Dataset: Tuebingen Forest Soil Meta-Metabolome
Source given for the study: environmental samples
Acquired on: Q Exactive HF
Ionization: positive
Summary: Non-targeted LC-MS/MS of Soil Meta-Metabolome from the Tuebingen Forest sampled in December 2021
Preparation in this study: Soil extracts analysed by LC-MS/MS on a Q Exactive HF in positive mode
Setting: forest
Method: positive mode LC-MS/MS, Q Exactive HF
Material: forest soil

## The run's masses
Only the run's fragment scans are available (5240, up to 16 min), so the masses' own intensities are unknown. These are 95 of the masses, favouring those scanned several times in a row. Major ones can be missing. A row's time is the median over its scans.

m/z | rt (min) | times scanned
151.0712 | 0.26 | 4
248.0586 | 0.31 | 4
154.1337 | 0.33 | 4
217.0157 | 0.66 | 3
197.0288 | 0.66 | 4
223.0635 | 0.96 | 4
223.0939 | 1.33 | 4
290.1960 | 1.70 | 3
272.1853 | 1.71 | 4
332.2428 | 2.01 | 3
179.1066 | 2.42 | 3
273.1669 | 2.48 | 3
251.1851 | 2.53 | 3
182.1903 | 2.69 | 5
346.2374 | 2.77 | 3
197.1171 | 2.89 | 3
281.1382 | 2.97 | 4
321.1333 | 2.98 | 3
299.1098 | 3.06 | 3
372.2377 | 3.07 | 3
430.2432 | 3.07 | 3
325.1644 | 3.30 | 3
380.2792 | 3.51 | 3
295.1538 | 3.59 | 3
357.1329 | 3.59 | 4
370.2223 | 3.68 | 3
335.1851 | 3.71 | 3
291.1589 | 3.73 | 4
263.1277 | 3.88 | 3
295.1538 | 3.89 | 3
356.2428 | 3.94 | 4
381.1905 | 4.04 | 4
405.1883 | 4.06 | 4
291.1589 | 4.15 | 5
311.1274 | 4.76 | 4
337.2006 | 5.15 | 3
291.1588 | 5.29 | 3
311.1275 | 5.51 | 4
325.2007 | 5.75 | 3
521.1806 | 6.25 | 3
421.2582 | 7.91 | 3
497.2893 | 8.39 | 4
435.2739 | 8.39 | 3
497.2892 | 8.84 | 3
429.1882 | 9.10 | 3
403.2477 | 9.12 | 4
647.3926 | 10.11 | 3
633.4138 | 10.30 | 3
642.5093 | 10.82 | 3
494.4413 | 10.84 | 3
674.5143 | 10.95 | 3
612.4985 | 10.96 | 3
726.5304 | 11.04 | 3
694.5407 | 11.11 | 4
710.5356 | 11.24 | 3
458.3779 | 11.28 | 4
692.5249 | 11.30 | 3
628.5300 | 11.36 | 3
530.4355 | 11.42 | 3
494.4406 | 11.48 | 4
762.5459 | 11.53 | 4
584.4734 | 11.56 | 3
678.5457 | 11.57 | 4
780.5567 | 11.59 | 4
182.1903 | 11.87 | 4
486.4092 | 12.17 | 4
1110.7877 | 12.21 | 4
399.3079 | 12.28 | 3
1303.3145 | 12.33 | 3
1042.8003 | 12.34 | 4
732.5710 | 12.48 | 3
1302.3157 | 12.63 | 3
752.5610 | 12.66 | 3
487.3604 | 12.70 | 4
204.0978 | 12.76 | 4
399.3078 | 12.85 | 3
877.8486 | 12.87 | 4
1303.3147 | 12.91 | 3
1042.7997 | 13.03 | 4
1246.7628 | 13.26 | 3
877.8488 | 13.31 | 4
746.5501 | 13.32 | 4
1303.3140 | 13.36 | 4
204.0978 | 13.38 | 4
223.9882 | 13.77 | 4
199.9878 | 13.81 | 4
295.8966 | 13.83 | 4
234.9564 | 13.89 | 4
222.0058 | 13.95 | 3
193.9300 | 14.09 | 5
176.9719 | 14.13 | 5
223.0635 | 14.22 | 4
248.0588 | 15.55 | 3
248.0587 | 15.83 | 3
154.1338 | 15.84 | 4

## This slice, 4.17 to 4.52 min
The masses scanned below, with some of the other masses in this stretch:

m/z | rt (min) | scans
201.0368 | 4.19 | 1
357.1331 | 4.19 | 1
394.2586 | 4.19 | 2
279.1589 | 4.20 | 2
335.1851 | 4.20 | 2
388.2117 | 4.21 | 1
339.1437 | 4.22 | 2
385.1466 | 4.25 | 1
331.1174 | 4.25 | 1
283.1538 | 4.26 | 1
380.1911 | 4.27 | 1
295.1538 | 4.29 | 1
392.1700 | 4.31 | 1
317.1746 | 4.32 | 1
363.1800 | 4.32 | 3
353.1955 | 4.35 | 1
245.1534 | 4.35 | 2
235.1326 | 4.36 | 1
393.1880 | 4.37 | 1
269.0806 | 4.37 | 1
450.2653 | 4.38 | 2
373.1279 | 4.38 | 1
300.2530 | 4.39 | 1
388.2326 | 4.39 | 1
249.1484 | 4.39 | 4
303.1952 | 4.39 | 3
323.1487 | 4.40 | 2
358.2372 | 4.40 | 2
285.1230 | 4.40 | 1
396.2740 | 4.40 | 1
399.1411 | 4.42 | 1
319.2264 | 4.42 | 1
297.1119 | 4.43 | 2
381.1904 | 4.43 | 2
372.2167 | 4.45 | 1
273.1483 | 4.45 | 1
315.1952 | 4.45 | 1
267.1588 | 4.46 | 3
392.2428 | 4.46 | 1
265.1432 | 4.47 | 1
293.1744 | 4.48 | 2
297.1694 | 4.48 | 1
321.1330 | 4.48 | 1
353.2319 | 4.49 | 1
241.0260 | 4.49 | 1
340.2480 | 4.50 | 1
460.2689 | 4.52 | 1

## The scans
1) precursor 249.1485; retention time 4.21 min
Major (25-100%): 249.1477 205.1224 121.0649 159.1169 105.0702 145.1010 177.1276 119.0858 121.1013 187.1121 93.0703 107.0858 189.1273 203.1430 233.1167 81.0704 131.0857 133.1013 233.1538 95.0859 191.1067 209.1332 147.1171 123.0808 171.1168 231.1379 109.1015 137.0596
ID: Composition C15H21O3+; not identified further.
Assigned peaks:
m/z 81.0704 C6H9+ (loss of C9H12O3)
m/z 93.0703 C7H9+ (loss of C8H12O3)
m/z 95.0859 C7H11+ (loss of C8H10O3)
m/z 105.0702 C8H9+ (loss of C7H12O3)
m/z 107.0858 C8H11+ (loss of C7H10O3)
m/z 109.1015 C8H13+ (loss of C7H8O3)
m/z 119.0858 C9H11+ (loss of C6H10O3)
m/z 121.0649 C8H9O+ (loss of C7H12O2)
m/z 123.0808 C8H11O+ (loss of C7H10O2)
m/z 137.0596 C8H9O2+ (loss of C7H12O)
m/z 177.1276 C12H17O+ (loss of C3H4O2)
m/z 187.1121 C13H15O+ (loss of C2H6O2)
m/z 189.1273 C13H17O+ (loss of C2H4O2)
m/z 191.1067 C12H15O2+ (loss of C3H6O)
m/z 203.1430 C14H19O+ (loss of CH2O2)
m/z 205.1224 C13H17O2+ (loss of C2H4O)
m/z 231.1379 C15H19O2+ (loss of H2O)
m/z 233.1167 C14H17O3+ (loss of CH4)
m/z 249.1477 C15H21O3+ (precursor)

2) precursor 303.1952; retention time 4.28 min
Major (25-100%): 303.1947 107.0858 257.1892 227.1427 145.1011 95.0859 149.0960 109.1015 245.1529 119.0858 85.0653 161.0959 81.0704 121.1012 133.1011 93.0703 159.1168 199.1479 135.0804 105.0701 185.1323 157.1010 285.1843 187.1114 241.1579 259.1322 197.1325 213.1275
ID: Composition C19H27O3+; not identified further.
Assigned peaks:
m/z 81.0704 C6H9+
m/z 85.0653 C5H9O+
m/z 93.0703 C7H9+
m/z 95.0859 C7H11+
m/z 105.0701 C8H9+ (loss of C11H18O3)
m/z 107.0858 C8H11+ (loss of C11H16O3)
m/z 109.1015 C8H13+ (loss of C11H14O3)
m/z 119.0858 C9H11+ (loss of C10H16O3)
m/z 135.0804 C9H11O+ (loss of C10H16O2)
m/z 161.0959 C11H13O+ (loss of C8H14O2)
m/z 185.1323 C14H17+ (loss of C5H10O3)
m/z 187.1114 C13H15O+ (loss of C6H12O2)
m/z 197.1325 C15H17+ (loss of C4H10O3)
m/z 199.1479 C15H19+ (loss of C4H8O3)
m/z 213.1275 C15H17O+ (loss of C4H10O2)
m/z 227.1427 C16H19O+ (loss of C3H8O2)
m/z 245.1529 C16H21O2+ (loss of C3H6O)
m/z 259.1322 C16H19O3+ (loss of C3H8)
m/z 285.1843 C19H25O2+ (loss of H2O)
m/z 303.1947 C19H27O3+ (precursor)

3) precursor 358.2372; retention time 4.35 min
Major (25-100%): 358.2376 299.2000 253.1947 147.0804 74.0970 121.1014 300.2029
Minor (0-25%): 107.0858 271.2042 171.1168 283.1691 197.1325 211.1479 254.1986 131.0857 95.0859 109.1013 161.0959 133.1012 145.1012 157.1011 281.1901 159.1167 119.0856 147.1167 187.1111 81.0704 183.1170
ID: Tentative composition C22H32NO3+.
Assigned peaks:
m/z 74.0970 C4H12N+
m/z 81.0704 C6H9+
m/z 95.0859 C7H11+
m/z 107.0858 C8H11+
m/z 109.1013 C8H13+
m/z 119.0856 C9H11+
m/z 161.0959 C11H13O+ (loss of C11H19NO2)
m/z 183.1170 C14H15+ (loss of C8H17NO3)
m/z 187.1111 C13H15O+ (loss of C9H17NO2)
m/z 197.1325 C15H17+ (loss of C7H15NO3)
m/z 211.1479 C16H19+ (loss of C6H13NO3)
m/z 253.1947 C19H25+ (loss of C3H7NO3)
m/z 281.1901 C20H25O+ (loss of C2H7NO2)
m/z 283.1691 C19H23O2+ (loss of C3H9NO)
m/z 299.2000 C20H27O2+ (loss of C2H5NO)
m/z 358.2376 C22H32NO3+ (precursor)

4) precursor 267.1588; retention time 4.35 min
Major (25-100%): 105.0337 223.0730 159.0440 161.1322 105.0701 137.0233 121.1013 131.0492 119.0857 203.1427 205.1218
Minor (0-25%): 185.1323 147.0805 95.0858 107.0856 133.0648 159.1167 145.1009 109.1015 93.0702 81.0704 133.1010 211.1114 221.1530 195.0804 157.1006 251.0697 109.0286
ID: Likely formula C15H22O4 ([M+H]+, ion C15H23O4+).
Assigned peaks:
m/z 81.0704 C6H9+ (loss of C9H14O4)
m/z 93.0702 C7H9+ (loss of C8H14O4)
m/z 95.0858 C7H11+ (loss of C8H12O4)
m/z 105.0337 C7H5O+ (loss of C8H18O3)
m/z 105.0701 C8H9+ (loss of C7H14O4)
m/z 107.0856 C8H11+ (loss of C7H12O4)
m/z 109.0286 C6H5O2+ (loss of C9H18O2)
m/z 109.1015 C8H13+ (loss of C7H10O4)
m/z 119.0857 C9H11+ (loss of C6H12O4)
m/z 131.0492 C9H7O+
m/z 133.0648 C9H9O+ (loss of C6H14O3)
m/z 137.0233 C7H5O3+ (loss of C8H18O)
m/z 161.1322 C12H17+ (loss of C3H6O4)
m/z 185.1323 C14H17+
m/z 203.1427 C14H19O+ (loss of CH2O2 + H2O)
m/z 205.1218 C13H17O2+ (loss of C2H6O2)
m/z 221.1530 C14H21O2+ (loss of CH2O2)

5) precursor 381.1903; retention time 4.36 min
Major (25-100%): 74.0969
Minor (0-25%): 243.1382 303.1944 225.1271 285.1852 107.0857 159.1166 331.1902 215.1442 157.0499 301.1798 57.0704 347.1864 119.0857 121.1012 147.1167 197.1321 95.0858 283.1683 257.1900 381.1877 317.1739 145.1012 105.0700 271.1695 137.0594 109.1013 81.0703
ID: Likely formula C20H28O7 ([M+H]+, ion C20H29O7+). Much of the strong signal is not assigned to this ion.

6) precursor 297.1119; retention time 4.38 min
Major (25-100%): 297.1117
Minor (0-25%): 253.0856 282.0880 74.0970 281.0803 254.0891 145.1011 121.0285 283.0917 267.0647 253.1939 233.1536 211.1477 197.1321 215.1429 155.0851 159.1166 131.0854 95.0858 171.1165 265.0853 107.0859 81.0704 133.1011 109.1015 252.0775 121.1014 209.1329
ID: Likely formula C18H16O4 ([M+H]+, ion C18H17O4+).
Assigned peaks:
m/z 81.0704 C6H9+
m/z 95.0858 C7H11+
m/z 107.0859 C8H11+ (loss of C10H6O4)
m/z 121.0285 C7H5O2+ (loss of C11H12O2)
m/z 155.0851 C12H11+ (loss of C6H6O4)
m/z 197.1321 C15H17+ (loss of C3O4)
m/z 209.1329 C16H17+ (loss of C2O4)
m/z 253.0856 C16H13O3+ (loss of C2H4O)
m/z 265.0853 C17H13O3+ (loss of CH4O)
m/z 267.0647 C16H11O4+ (loss of C2H6)
m/z 281.0803 C17H13O4+ (loss of CH4)
m/z 282.0880 C17H14O4+•
m/z 297.1117 C18H17O4+ (precursor)

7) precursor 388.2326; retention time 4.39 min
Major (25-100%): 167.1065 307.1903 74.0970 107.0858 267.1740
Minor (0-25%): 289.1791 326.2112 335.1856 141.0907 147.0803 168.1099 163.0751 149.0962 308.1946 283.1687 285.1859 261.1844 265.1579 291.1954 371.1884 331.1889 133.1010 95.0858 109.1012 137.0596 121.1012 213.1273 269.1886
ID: Tentative composition C19H34NO7+.
Assigned peaks:
m/z 95.0858 C7H11+
m/z 107.0858 C8H11+
m/z 109.1012 C8H13+
m/z 137.0596 C8H9O2+
m/z 141.0907 C8H13O2+
m/z 163.0751 C10H11O2+
m/z 167.1065 C10H15O2+
m/z 213.1273 C15H17O+
m/z 261.1844 C17H25O2+
m/z 291.1954 C18H27O3+
m/z 307.1903 C18H27O4+
m/z 335.1856 C19H27O5+ (loss of 2 H2O + NH3)

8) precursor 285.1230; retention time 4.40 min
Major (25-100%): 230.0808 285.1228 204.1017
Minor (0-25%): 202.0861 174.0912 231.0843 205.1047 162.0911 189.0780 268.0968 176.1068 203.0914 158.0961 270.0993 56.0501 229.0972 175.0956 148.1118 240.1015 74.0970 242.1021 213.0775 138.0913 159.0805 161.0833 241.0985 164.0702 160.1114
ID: Tentatively C#CCNC(=O)Cc1cc(=O)oc2cc(N(C)C)ccc12 or a related isomer (C16H16N2O3, [M+H]+). Likely class: Coumarins and derivatives.
Structure candidates for C16H16N2O3 [M+H]+, most likely first:
42% C#CCNC(=O)Cc1cc(=O)oc2cc(N(C)C)ccc12
58% none of these
Assigned peaks:
m/z 158.0961 C11H12N+ (loss of C5H5NO3)
m/z 162.0911 C10H12NO+ (loss of C6H5NO2)
m/z 174.0912 C11H12NO+ (loss of C5H5NO2)
m/z 176.1068 C11H14NO+ (loss of C5H3NO2)
m/z 202.0861 C12H12NO2+ (loss of C4H5NO)
m/z 204.1017 C12H14NO2+ (loss of C4H3NO)
m/z 230.0808 C13H12NO3+ (loss of C3H5N)
m/z 268.0968 C16H14NO3+ (loss of NH3)
m/z 285.1228 C16H17N2O3+ (precursor)

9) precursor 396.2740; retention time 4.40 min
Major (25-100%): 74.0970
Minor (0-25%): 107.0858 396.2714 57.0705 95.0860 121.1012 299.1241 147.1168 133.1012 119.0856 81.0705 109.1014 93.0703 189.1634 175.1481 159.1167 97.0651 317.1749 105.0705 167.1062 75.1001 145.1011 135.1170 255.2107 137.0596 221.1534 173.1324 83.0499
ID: Composition C22H38NO5+; not identified further.
Assigned peaks:
m/z 57.0705 C4H9+
m/z 81.0705 C6H9+
m/z 93.0703 C7H9+
m/z 95.0860 C7H11+
m/z 97.0651 C6H9O+
m/z 105.0705 C8H9+
m/z 107.0858 C8H11+
m/z 109.1014 C8H13+
m/z 119.0856 C9H11+
m/z 137.0596 C8H9O2+
m/z 167.1062 C10H15O2+
m/z 175.1481 C13H19+
m/z 189.1634 C14H21+
m/z 221.1534 C14H21O2+ (loss of C8H17NO3)
m/z 255.2107 C19H27+
m/z 396.2714 C22H38NO5+ (precursor)

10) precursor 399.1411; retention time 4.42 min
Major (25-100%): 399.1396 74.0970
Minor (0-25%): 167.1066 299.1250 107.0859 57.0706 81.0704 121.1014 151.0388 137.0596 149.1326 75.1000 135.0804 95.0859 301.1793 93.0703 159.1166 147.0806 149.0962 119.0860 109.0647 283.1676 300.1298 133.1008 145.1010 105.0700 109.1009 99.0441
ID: Tentative composition C20H24NaO7+.

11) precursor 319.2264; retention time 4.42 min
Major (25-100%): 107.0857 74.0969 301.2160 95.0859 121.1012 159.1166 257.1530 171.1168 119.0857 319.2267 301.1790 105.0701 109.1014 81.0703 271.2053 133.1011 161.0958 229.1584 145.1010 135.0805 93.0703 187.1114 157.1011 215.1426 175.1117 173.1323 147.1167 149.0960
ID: Likely formula C20H30O3 ([M+H]+, ion C20H31O3+).
Assigned peaks:
m/z 81.0703 C6H9+
m/z 93.0703 C7H9+
m/z 95.0859 C7H11+
m/z 105.0701 C8H9+
m/z 107.0857 C8H11+
m/z 109.1014 C8H13+
m/z 119.0857 C9H11+
m/z 135.0805 C9H11O+ (loss of C11H20O2)
m/z 161.0958 C11H13O+ (loss of C9H18O2)
m/z 175.1117 C12H15O+ (loss of C8H16O2)
m/z 187.1114 C13H15O+ (loss of C7H16O2)
m/z 215.1426 C15H19O+ (loss of C5H12O2)
m/z 229.1584 C16H21O+ (loss of C4H10O2)
m/z 257.1530 C17H21O2+
m/z 271.2053 C19H27O+ (loss of CH4O2)
m/z 301.2160 C20H29O2+ (loss of H2O)
m/z 319.2267 C20H31O3+ (precursor)

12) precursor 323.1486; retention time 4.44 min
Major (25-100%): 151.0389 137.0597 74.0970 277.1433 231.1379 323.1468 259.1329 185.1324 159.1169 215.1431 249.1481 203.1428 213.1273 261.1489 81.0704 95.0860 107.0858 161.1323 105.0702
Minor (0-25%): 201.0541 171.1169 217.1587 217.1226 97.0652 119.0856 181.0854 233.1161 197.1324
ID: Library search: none. No formula scored well. Mass differences fit CH2O2 to 277.1433, CH2O2 + H2O to 259.1329, C2H2O3 to 249.1481. Low-mass fragments fit 161.1323 C12H17+, 119.0856 C9H11+, 107.0858 C8H11+, 105.0702 C8H9+, 97.0652 C6H9O+, 95.0860 C7H11+, 81.0704 C6H9+.

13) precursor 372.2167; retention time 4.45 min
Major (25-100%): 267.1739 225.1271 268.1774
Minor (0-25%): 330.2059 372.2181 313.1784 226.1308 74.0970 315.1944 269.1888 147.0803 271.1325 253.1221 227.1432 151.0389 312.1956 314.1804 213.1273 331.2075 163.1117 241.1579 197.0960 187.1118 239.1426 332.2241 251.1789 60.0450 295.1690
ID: Composition C22H30NO4+; not identified further.
Assigned peaks:
m/z 74.0970 C4H12N+
m/z 151.0389 C8H7O3+
m/z 163.1117 C11H15O+
m/z 197.0960 C14H13O+ (loss of C8H17NO3)
m/z 213.1273 C15H17O+ (loss of C7H13NO3)
m/z 225.1271 C16H17O+ (loss of C6H13NO3)
m/z 227.1432 C16H19O+ (loss of C6H11NO3)
m/z 253.1221 C17H17O2+ (loss of C5H13NO2)
m/z 267.1739 C19H23O+ (loss of C3H7NO3)
m/z 271.1325 C17H19O3+ (loss of C5H11NO)
m/z 312.1956 C20H26NO2+ (loss of C2H4O2)
m/z 330.2059 C20H28NO3+ (loss of C2H2O)
m/z 372.2181 C22H30NO4+ (precursor)

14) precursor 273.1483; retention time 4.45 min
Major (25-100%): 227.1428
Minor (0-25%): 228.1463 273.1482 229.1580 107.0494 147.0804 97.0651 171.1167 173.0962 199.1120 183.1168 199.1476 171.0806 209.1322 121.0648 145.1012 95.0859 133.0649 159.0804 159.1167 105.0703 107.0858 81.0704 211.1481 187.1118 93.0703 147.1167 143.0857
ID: Composition C17H21O3+; not identified further.
Assigned peaks:
m/z 81.0704 C6H9+ (loss of C11H12O3)
m/z 93.0703 C7H9+ (loss of C10H12O3)
m/z 95.0859 C7H11+ (loss of C10H10O3)
m/z 97.0651 C6H9O+ (loss of C11H12O2)
m/z 105.0703 C8H9+ (loss of C9H12O3)
m/z 107.0494 C7H7O+ (loss of C10H14O2)
m/z 107.0858 C8H11+ (loss of C9H10O3)
m/z 121.0648 C8H9O+ (loss of C9H12O2)
m/z 133.0649 C9H9O+ (loss of C8H12O2)
m/z 143.0857 C11H11+ (loss of C6H10O3)
m/z 159.0804 C11H11O+ (loss of C6H10O2)
m/z 171.0806 C12H11O+ (loss of C5H10O2)
m/z 173.0962 C12H13O+ (loss of C5H8O2)
m/z 183.1168 C14H15+ (loss of C3H6O3)
m/z 187.1118 C13H15O+ (loss of C4H6O2)
m/z 199.1120 C14H15O+ (loss of C3H6O2)
m/z 199.1476 C15H19+ (loss of C2H2O3)
m/z 209.1322 C16H17+ (loss of CH2O2 + H2O)
m/z 211.1481 C16H19+ (loss of CH2O3)
m/z 227.1428 C16H19O+ (loss of CH2O2)
m/z 229.1580 C16H21O+ (loss of CO2)
m/z 273.1482 C17H21O3+ (precursor)

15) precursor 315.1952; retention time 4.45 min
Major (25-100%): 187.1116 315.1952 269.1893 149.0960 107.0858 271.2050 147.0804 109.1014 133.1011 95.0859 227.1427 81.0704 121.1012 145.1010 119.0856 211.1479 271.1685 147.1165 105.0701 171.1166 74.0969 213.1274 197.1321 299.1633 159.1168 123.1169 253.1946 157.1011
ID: Composition C20H27O3+; not identified further.
Structure candidates, most likely first:
7% CC(C)(O)c1ccc2c(c1)C(O)CC1C(C)(C(=O)O)CCCC21C as [M+H-H2O]+
4% CC(C)c1ccc2c(c1)C(OO)CC1C(C)(C(=O)O)CCCC21C as [M+H-H2O]+
4% CC(C)c1ccc2c(c1)C(=O)CC1C(C)(C(=O)O)CCCC21C as [M+H]+
85% none of these
Assigned peaks:
m/z 81.0704 C6H9+
m/z 95.0859 C7H11+
m/z 105.0701 C8H9+
m/z 107.0858 C8H11+
m/z 109.1014 C8H13+
m/z 119.0856 C9H11+ (loss of C11H16O3)
m/z 123.1169 C9H15+ (loss of C11H12O3)
m/z 187.1116 C13H15O+ (loss of C7H12O2)
m/z 197.1321 C15H17+ (loss of C5H10O3)
m/z 211.1479 C16H19+ (loss of C4H8O3)
m/z 213.1274 C15H17O+ (loss of C5H10O2)
m/z 227.1427 C16H19O+ (loss of C4H8O2)
m/z 253.1946 C19H25+ (loss of CH2O3)
m/z 269.1893 C19H25O+ (loss of CH2O2)
m/z 271.2050 C19H27O+ (loss of CO2)
m/z 315.1952 C20H27O3+ (precursor)

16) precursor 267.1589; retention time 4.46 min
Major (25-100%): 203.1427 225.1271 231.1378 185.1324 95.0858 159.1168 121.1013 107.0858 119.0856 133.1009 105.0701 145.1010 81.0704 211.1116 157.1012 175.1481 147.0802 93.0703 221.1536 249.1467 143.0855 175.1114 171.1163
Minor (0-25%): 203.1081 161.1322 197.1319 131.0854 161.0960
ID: Likely formula C15H22O4 ([M+H]+, ion C15H23O4+).
Structure candidates for C15H22O4 [M+H]+, most likely first:
4% Penarine E, CC1CCC2CC(C(=O)O)C3CC(C)(C(=O)O)CC123
4% Verrucarol, CC1=CC2OC3CC(O)C(C)(C2(CO)CC1)C31CO1
3% Deoxyartemisinin, CC1CCC2C(C)C(=O)OC3OC4(C)CCC1C32O4
89% none of these
Assigned peaks:
m/z 81.0704 C6H9+ (loss of C9H14O4)
m/z 93.0703 C7H9+ (loss of C8H14O4)
m/z 95.0858 C7H11+ (loss of C8H12O4)
m/z 105.0701 C8H9+ (loss of C7H14O4)
m/z 107.0858 C8H11+ (loss of C7H12O4)
m/z 119.0856 C9H11+ (loss of C6H12O4)
m/z 143.0855 C11H11+
m/z 161.0960 C11H13O+ (loss of C4H10O3)
m/z 161.1322 C12H17+ (loss of C3H6O4)
m/z 175.1114 C12H15O+ (loss of C3H8O3)
m/z 175.1481 C13H19+ (loss of C2H4O4)
m/z 185.1324 C14H17+
m/z 203.1427 C14H19O+ (loss of CH2O2 + H2O)
m/z 221.1536 C14H21O2+ (loss of CH2O2)
m/z 231.1378 C15H19O2+ (loss of 2 H2O)

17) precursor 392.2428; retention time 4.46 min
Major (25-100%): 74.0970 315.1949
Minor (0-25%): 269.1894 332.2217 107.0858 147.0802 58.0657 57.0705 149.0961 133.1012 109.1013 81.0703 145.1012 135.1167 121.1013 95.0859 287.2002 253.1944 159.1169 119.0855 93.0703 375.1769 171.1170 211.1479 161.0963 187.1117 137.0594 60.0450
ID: Composition C22H34NO5+; not identified further.
Assigned peaks:
m/z 57.0705 C4H9+
m/z 58.0657 C3H8N+
m/z 60.0450 C2H6NO+
m/z 74.0970 C4H12N+
m/z 81.0703 C6H9+
m/z 93.0703 C7H9+
m/z 95.0859 C7H11+
m/z 107.0858 C8H11+
m/z 109.1013 C8H13+
m/z 119.0855 C9H11+
m/z 137.0594 C8H9O2+
m/z 161.0963 C11H13O+
m/z 187.1117 C13H15O+
m/z 211.1479 C16H19+ (loss of C6H15NO5)
m/z 253.1944 C19H25+ (loss of C3H9NO5)
m/z 269.1894 C19H25O+ (loss of C3H9NO4)
m/z 287.2002 C19H27O2+ (loss of C3H7NO3)
m/z 315.1949 C20H27O3+ (loss of C2H7NO2)
m/z 332.2217 C20H30NO3+ (loss of C2H4O2)

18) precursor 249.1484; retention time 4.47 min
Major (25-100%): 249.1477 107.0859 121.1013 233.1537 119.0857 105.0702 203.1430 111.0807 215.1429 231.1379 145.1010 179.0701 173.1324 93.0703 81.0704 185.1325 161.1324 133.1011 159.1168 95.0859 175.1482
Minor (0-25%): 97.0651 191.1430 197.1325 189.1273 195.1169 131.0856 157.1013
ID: Composition C15H21O3+; not identified further.
Assigned peaks:
m/z 81.0704 C6H9+ (loss of C9H12O3)
m/z 93.0703 C7H9+ (loss of C8H12O3)
m/z 95.0859 C7H11+ (loss of C8H10O3)
m/z 97.0651 C6H9O+ (loss of C9H12O2)
m/z 105.0702 C8H9+ (loss of C7H12O3)
m/z 107.0859 C8H11+ (loss of C7H10O3)
m/z 111.0807 C7H11O+ (loss of C8H10O2)
m/z 119.0857 C9H11+ (loss of C6H10O3)
m/z 161.1324 C12H17+ (loss of C3H4O3)
m/z 175.1482 C13H19+ (loss of C2H2O3)
m/z 179.0701 C10H11O3+ (loss of C5H10)
m/z 185.1325 C14H17+ (loss of CH2O2 + H2O)
m/z 189.1273 C13H17O+ (loss of C2H4O2)
m/z 191.1430 C13H19O+ (loss of C2H2O2)
m/z 195.1169 C15H15+ (loss of 3 H2O)
m/z 203.1430 C14H19O+ (loss of CH2O2)
m/z 231.1379 C15H19O2+ (loss of H2O)
m/z 249.1477 C15H21O3+ (precursor)

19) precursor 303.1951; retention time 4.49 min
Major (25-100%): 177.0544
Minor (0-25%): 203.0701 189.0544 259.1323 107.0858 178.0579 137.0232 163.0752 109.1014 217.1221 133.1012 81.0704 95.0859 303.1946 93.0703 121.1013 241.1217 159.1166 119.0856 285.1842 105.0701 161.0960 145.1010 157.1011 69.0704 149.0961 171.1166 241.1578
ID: Composition C19H27O3+; not identified further.
Assigned peaks:
m/z 81.0704 C6H9+
m/z 93.0703 C7H9+
m/z 95.0859 C7H11+
m/z 105.0701 C8H9+ (loss of C11H18O3)
m/z 107.0858 C8H11+ (loss of C11H16O3)
m/z 109.1014 C8H13+ (loss of C11H14O3)
m/z 119.0856 C9H11+ (loss of C10H16O3)
m/z 137.0232 C7H5O3+ (loss of C12H22)
m/z 161.0960 C11H13O+ (loss of C8H14O2)
m/z 163.0752 C10H11O2+ (loss of C9H16O)
m/z 177.0544 C10H9O3+ (loss of C9H18)
m/z 189.0544 C11H9O3+ (loss of C8H18)
m/z 203.0701 C12H11O3+ (loss of C7H16)
m/z 217.1221 C14H17O2+ (loss of C5H10O)
m/z 241.1217 C16H17O2+
m/z 259.1323 C16H19O3+ (loss of C3H8)
m/z 285.1842 C19H25O2+ (loss of H2O)
m/z 303.1946 C19H27O3+ (precursor)

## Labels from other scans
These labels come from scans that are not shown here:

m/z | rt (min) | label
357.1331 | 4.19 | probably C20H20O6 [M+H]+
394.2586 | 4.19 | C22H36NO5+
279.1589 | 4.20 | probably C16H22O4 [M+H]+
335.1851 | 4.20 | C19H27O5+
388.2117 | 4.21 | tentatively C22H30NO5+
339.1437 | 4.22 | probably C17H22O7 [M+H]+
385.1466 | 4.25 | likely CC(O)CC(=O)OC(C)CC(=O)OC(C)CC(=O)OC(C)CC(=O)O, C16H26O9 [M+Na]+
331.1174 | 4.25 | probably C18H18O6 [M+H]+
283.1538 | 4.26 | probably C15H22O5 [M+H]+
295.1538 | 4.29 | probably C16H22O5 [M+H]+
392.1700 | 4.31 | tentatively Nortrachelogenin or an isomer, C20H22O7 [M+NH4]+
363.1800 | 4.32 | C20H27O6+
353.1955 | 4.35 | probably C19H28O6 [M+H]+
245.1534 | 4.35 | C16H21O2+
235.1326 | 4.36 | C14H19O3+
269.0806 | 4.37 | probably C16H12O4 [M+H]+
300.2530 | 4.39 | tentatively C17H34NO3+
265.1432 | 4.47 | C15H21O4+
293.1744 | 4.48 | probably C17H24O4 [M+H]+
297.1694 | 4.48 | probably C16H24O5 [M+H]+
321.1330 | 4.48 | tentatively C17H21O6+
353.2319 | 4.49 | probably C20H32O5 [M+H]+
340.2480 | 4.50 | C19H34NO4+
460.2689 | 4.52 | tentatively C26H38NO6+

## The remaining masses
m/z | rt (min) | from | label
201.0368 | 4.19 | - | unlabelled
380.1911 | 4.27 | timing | probably [M+NH4]+ of the molecule that gives 385.1466 (C16H26O9)
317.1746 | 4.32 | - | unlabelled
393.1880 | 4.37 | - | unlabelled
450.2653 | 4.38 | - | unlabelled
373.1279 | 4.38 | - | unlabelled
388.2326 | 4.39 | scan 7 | tentatively C19H34NO7+
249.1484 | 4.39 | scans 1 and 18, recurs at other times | C15H21O3+ (perhaps background, or a peak's tail)
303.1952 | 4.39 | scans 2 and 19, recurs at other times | C19H27O3+ (perhaps background, or a peak's tail)
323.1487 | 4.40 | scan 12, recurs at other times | unlabelled (perhaps background, or a peak's tail)
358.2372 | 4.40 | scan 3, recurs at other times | tentatively C22H32NO3+ (perhaps background, or a peak's tail)
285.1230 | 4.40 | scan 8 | tentatively C#CCNC(=O)Cc1cc(=O)oc2cc(N(C)C)ccc12 or an isomer, C16H16N2O3 [M+H]+
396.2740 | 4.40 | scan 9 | C22H38NO5+
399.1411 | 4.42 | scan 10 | tentatively C20H24NaO7+
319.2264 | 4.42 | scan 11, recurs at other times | probably C20H30O3 [M+H]+ (perhaps background, or a peak's tail)
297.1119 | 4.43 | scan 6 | probably C18H16O4 [M+H]+
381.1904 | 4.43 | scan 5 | probably C20H28O7 [M+H]+ (the spectrum may be mixed)
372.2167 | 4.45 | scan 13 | C22H30NO4+
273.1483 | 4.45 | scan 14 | C17H21O3+
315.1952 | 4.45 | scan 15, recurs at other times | C20H27O3+ (perhaps background, or a peak's tail)
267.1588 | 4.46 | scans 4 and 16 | probably C15H22O4 [M+H]+
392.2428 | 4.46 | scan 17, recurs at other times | C22H34NO5+ (perhaps background, or a peak's tail)
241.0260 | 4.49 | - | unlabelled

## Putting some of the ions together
- At 4.25 min, 2 masses probably come from one molecule, likely CC(O)CC(=O)OC(C)CC(=O)OC(C)CC(=O)OC(C)CC(=O)O (C16H26O9): 385.1466 [M+Na]+ and 380.1911 [M+NH4]+.